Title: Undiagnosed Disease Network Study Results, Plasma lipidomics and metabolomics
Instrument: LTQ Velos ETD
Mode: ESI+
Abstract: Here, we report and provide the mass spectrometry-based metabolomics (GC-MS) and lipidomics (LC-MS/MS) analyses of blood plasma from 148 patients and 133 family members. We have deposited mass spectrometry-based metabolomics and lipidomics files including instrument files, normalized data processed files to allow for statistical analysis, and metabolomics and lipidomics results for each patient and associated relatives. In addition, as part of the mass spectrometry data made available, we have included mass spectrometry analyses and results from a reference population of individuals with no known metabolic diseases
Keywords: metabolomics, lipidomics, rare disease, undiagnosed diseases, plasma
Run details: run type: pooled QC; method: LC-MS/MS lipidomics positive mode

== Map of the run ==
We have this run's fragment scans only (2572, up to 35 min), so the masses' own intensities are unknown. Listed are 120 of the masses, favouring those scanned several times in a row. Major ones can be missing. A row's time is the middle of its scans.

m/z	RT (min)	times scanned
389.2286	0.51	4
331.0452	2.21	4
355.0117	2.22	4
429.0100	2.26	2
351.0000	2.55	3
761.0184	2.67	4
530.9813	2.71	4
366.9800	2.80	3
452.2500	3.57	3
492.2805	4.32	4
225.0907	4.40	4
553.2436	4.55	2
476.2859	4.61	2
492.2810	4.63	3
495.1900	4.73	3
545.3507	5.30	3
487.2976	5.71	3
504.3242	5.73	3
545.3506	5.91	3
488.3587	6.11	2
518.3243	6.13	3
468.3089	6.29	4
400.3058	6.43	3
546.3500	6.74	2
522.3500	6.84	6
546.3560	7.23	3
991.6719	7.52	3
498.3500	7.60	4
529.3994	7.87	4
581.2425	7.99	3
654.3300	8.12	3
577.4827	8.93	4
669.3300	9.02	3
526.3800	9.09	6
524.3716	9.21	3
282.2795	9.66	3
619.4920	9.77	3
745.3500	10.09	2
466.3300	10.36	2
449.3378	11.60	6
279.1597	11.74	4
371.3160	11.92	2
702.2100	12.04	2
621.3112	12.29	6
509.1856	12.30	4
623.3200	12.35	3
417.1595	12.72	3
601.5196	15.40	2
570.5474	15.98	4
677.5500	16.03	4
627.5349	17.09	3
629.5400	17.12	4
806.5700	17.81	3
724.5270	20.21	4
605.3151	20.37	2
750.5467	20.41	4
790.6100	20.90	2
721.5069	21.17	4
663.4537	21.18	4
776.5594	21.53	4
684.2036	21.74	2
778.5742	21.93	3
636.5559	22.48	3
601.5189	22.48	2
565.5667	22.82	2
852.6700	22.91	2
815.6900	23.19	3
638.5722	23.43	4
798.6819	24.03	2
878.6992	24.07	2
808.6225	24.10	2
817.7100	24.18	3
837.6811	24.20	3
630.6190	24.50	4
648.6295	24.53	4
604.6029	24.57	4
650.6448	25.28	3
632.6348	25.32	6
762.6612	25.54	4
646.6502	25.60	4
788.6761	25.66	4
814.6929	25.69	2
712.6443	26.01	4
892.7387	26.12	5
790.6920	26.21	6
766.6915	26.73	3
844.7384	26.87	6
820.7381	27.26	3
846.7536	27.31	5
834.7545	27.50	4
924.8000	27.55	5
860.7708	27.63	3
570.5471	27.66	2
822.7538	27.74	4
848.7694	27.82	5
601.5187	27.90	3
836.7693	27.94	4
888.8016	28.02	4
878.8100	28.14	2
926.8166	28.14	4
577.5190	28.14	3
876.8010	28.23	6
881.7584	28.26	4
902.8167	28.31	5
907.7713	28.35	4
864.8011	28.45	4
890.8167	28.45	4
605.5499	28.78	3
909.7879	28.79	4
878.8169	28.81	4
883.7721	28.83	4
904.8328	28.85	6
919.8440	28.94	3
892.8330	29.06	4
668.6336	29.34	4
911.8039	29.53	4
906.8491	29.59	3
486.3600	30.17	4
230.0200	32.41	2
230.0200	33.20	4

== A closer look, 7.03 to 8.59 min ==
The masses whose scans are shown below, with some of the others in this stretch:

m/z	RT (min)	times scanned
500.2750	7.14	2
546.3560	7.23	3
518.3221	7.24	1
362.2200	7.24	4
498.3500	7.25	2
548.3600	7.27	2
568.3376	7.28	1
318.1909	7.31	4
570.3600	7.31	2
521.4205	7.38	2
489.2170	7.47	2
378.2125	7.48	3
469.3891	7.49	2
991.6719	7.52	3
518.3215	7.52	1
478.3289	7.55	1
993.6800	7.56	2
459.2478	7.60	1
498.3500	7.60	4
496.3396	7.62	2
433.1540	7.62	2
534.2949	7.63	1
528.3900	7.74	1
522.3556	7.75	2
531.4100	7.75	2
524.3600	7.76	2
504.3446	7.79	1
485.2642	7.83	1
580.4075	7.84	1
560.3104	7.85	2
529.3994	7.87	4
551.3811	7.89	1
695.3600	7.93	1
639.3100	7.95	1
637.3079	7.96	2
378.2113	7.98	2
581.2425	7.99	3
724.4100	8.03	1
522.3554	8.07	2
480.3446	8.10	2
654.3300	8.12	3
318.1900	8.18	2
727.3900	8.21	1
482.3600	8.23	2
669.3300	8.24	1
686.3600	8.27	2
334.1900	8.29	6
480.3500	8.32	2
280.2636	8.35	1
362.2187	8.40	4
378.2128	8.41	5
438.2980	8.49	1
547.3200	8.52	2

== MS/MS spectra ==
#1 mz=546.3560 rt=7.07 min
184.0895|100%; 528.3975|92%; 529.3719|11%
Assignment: Composition C28H53NO7P+; not identified further. This scan alone may not settle the call. Much of the strong signal is not assigned to this ion.

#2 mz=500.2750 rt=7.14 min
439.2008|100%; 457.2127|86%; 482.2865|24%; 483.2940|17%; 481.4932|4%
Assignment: Composition C23H44NNaO7P+; not identified further. This scan alone may not settle the call. Much of the strong signal is not assigned to this ion.

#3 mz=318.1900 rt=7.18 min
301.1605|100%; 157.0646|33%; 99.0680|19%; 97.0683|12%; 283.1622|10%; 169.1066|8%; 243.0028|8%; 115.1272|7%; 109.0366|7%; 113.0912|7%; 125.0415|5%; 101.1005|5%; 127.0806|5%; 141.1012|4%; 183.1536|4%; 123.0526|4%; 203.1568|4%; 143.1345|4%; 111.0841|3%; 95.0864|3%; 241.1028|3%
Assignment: Composition C15H28NO6+; not identified further. This scan alone may not settle the call.

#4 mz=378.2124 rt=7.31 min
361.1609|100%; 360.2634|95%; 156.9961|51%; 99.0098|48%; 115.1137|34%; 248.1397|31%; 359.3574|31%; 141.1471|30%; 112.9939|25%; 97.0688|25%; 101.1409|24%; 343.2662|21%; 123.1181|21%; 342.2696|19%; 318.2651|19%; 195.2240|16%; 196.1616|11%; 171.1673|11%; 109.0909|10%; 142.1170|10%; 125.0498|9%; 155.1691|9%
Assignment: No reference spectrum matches. Formula: undetermined.

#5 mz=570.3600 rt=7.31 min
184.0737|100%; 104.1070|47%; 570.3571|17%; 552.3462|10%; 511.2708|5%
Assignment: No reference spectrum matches. Formula candidates: C37H48NO4+, score 0.44. Fragments with one fitting formula: 104.1070 C5H14NO+. Often a marker: 104.1070 (choline); isomers are possible.

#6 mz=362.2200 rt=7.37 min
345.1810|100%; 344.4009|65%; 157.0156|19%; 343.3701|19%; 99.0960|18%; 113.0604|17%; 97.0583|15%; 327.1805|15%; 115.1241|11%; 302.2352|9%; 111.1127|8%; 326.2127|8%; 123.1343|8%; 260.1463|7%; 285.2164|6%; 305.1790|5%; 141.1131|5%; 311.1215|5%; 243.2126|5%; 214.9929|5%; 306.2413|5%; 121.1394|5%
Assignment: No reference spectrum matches. Formula: undetermined. Fragments with one fitting formula: 141.1131 C6H13N4+, 113.0604 C6H9O2+.

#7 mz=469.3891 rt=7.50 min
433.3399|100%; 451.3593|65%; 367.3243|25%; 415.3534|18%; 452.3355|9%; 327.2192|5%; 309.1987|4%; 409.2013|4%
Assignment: Tentative composition C28H53O5+. This scan alone may not settle the call. Much of the strong signal is not assigned to this ion.

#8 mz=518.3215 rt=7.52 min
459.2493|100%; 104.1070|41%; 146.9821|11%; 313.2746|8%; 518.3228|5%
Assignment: Probably LPC 16:0, C24H50NO7P, as [M+Na]+.
Peak assignments: 104.1070 C5H14NO+; 146.9821 C2H5NaO4P+; 313.2746 C19H37O3+; 459.2493 C21H41NaO7P+ loss of C3H9N; 518.3228 C24H50NNaO7P+ precursor

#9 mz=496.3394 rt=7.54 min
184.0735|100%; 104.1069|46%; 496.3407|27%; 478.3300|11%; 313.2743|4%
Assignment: LPC 16:0, C24H50NO7P, [M+H]+; lysophosphatidylcholine by its class-specific fragments. Branching and the place of the chain on the backbone are not determined.
Peak assignments: 104.1069 C5H14NO+; 184.0735 C5H15NO4P+; 478.3300 C24H49NO6P+ loss of H2O; 496.3407 C24H51NO7P+ precursor

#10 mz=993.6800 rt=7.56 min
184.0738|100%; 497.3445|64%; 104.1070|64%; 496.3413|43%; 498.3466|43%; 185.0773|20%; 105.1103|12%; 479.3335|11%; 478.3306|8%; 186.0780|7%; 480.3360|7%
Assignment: Tentative composition C48H101N2O14P2+. What was isolated is the M+2 isotope of that ion.

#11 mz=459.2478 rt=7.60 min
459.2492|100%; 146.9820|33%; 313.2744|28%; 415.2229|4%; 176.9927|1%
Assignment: [M+Na]+ of C21H41O7P; a weak lead is C=COP(=O)(O)OCC(O)COC(=O)CCCCCCCCCCCCCCC or something close to it. Class: Glycerophospholipids.
Possible structures for C21H41O7P [M+Na]+ (probability): C=COP(=O)(O)OCC(O)COC(=O)CCCCCCCCCCCCCCC: 0.25; CCCCCCCCCCCCCCCC(=O)OCC(O)COP1(=O)OCCO1 (in silico): 0.10; other: 0.65
Peak assignments: 146.9820 C2H5NaO4P+; 313.2744 C19H37O3+; 415.2229 C19H37NaO6P+ loss of C2H4O; 459.2492 C21H41NaO7P+ precursor

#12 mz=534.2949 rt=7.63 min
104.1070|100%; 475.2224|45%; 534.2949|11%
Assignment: Elutes with scan 9, and the two masses fit one molecule, C24H50NO7P, as [M+H]+ there and [M+K]+ here. A weak lead: LPC 16:0, C24H50NO7P, [M+K]+.
Peak assignments: 104.1070 C5H14NO+; 475.2224 C21H41KO7P+ loss of C3H9N; 534.2949 C24H50KNO7P+ precursor

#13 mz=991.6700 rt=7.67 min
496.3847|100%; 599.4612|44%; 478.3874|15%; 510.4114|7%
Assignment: Comes out with scan 8, and the two masses fit one molecule, C24H50NO7P, as [M+Na]+ there and [2M+H]+ here. The ion is then C48H101N2O14P2+.
Peak assignments: 510.4114 C37H52N+; 599.4612 C33H63N2O7+

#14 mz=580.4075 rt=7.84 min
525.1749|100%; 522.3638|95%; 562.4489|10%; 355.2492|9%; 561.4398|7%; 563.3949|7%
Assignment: Tentative composition C28H59N3O7P+. This scan alone may not settle the call.

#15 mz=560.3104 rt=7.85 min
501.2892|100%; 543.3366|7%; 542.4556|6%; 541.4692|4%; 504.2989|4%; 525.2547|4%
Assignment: Composition C26H52KNO7P+; not identified further. This scan alone may not settle the call. Much of the strong signal is not assigned to this ion.

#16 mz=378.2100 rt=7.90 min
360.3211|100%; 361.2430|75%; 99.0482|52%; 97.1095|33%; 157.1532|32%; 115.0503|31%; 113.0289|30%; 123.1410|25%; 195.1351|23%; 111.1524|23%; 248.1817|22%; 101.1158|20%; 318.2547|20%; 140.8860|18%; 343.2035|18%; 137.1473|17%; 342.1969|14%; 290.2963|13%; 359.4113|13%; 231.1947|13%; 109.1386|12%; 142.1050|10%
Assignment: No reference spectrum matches. Formula: undetermined. Fragments with one fitting formula: 115.0503 C4H7N2O2+.

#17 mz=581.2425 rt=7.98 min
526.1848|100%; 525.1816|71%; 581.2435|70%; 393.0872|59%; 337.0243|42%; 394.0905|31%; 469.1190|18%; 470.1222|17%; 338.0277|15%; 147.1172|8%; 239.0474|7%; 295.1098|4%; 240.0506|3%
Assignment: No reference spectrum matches. Formula: undetermined. Mass differences fit C4H8 to 525.1816. Fragments with one fitting formula: 147.1172 C11H15+.

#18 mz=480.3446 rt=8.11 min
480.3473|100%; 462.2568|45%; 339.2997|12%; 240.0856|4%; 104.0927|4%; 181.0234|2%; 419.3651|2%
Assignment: Composition C24H51NO6P+; not identified further. This scan alone may not settle the call.

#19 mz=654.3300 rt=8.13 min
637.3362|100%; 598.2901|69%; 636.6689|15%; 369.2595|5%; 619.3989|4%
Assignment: Tentative composition C33H54NO8P2+. This scan alone may not settle the call.

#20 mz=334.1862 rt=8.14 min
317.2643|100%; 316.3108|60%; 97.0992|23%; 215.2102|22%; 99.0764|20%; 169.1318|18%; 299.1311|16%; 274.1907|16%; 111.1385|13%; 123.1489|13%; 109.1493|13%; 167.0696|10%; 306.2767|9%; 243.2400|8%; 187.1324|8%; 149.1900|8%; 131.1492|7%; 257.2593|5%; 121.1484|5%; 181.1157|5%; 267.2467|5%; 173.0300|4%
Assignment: Composition C15H28NO7+; not identified further. This scan alone may not settle the call.

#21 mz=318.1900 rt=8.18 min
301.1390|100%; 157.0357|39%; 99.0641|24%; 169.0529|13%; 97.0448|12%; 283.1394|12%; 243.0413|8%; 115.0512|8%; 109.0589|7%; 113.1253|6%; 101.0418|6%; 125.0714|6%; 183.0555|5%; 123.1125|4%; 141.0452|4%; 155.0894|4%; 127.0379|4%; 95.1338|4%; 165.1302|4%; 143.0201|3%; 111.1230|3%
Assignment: Composition C15H28NO6+; not identified further. This scan alone may not settle the call.

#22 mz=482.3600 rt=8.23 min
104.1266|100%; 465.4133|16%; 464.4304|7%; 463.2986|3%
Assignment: Composition C24H53NO6P+; not identified further. This scan alone may not settle the call.

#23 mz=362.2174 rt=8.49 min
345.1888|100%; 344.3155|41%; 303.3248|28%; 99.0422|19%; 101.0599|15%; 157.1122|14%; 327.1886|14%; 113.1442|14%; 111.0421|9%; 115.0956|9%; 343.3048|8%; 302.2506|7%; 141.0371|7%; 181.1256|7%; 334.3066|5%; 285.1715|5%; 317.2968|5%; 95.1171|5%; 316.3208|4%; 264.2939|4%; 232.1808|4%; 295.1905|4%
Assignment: Composition C17H32NO7+; not identified further. This scan alone may not settle the call.

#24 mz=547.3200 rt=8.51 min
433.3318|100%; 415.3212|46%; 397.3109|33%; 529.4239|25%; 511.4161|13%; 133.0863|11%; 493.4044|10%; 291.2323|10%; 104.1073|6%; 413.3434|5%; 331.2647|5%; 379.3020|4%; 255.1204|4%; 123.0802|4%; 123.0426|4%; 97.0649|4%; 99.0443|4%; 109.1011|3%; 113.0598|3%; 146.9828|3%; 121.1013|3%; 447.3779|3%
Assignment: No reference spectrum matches. Formula candidates: C30H47N2O5S+, score 0.32. Fragments with one fitting formula: 133.0863 C6H13O3+, 104.1073 C5H14NO+.

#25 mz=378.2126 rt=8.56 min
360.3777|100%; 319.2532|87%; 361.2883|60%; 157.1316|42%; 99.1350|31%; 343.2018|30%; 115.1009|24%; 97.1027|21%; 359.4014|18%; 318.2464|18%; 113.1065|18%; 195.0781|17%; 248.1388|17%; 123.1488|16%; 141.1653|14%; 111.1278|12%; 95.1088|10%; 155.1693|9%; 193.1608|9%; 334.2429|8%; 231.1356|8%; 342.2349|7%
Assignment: Tentative composition C17H32NO8+. This scan alone may not settle the call.

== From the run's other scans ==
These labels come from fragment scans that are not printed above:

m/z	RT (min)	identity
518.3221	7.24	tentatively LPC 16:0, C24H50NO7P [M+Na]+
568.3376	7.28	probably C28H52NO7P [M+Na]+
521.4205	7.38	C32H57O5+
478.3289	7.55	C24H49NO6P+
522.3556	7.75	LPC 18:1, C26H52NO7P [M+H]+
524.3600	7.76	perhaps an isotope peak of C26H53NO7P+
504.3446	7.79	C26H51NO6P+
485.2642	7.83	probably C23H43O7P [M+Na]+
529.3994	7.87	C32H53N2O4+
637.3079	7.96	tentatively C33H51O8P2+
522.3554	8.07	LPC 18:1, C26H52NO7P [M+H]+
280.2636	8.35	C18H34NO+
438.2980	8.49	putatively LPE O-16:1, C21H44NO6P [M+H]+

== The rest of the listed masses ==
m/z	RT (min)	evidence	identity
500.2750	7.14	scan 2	probably C23H44NNaO7P+ (the spectrum may be mixed)
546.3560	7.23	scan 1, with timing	probably [M+H]+ of the molecule that gives 568.3376 (C28H52NO7P)
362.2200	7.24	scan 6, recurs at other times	unlabelled (perhaps background, or a peak's tail)
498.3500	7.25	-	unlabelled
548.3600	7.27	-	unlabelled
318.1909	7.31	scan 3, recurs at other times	probably C15H28NO6+ (perhaps background, or a peak's tail)
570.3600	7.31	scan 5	unlabelled
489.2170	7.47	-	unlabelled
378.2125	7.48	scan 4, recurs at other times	unlabelled (perhaps background, or a peak's tail)
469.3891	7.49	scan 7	tentatively C28H53O5+ (the spectrum may be mixed)
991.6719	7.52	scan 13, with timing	probably [2M+H]+ of the molecule that gives 518.3215 (likely LPC 16:0)
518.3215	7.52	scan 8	likely LPC 16:0, C24H50NO7P [M+Na]+
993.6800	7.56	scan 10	perhaps an isotope peak of C48H101N2O14P2+
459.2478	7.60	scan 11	tentatively C=COP(=O)(O)OCC(O)COC(=O)CCCCCCCCCCCCCCC or an isomer, C21H41O7P [M+Na]+
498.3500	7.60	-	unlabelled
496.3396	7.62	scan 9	LPC 16:0, C24H50NO7P [M+H]+
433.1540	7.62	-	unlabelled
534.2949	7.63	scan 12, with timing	probably [M+K]+ of the molecule that gives 496.3396 (LPC 16:0)
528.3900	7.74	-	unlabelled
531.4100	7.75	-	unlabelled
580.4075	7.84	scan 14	tentatively C28H59N3O7P+
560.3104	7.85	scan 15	probably C26H52KNO7P+ (the spectrum may be mixed)
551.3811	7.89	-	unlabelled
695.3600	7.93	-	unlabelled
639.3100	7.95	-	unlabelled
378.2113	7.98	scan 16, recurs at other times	unlabelled (perhaps background, or a peak's tail)
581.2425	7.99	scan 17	unlabelled
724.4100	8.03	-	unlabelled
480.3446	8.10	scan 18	probably C24H51NO6P+
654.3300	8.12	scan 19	tentatively C33H54NO8P2+
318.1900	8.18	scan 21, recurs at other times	probably C15H28NO6+ (perhaps background, or a peak's tail)
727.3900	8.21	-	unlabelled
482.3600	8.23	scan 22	probably C24H53NO6P+
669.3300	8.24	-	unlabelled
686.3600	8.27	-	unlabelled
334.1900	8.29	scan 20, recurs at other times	probably C15H28NO7+ (perhaps background, or a peak's tail)
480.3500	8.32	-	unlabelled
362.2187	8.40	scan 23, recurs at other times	probably C17H32NO7+ (perhaps background, or a peak's tail)
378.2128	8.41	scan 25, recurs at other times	tentatively C17H32NO8+ (perhaps background, or a peak's tail)
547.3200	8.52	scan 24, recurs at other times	unlabelled (perhaps background, or a peak's tail)

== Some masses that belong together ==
- At 7.28 min, 2 masses probably come from one molecule, C28H52NO7P: 568.3376 [M+Na]+ and 546.3560 [M+H]+.
- At 7.52 min, 2 masses probably come from one molecule, likely LPC 16:0 (C24H50NO7P): 518.3215 [M+Na]+ and 991.6719 [2M+H]+.
- At 7.62 min, 2 masses probably come from one molecule, LPC 16:0 (C24H50NO7P): 496.3396 [M+H]+ and 534.2949 [M+K]+.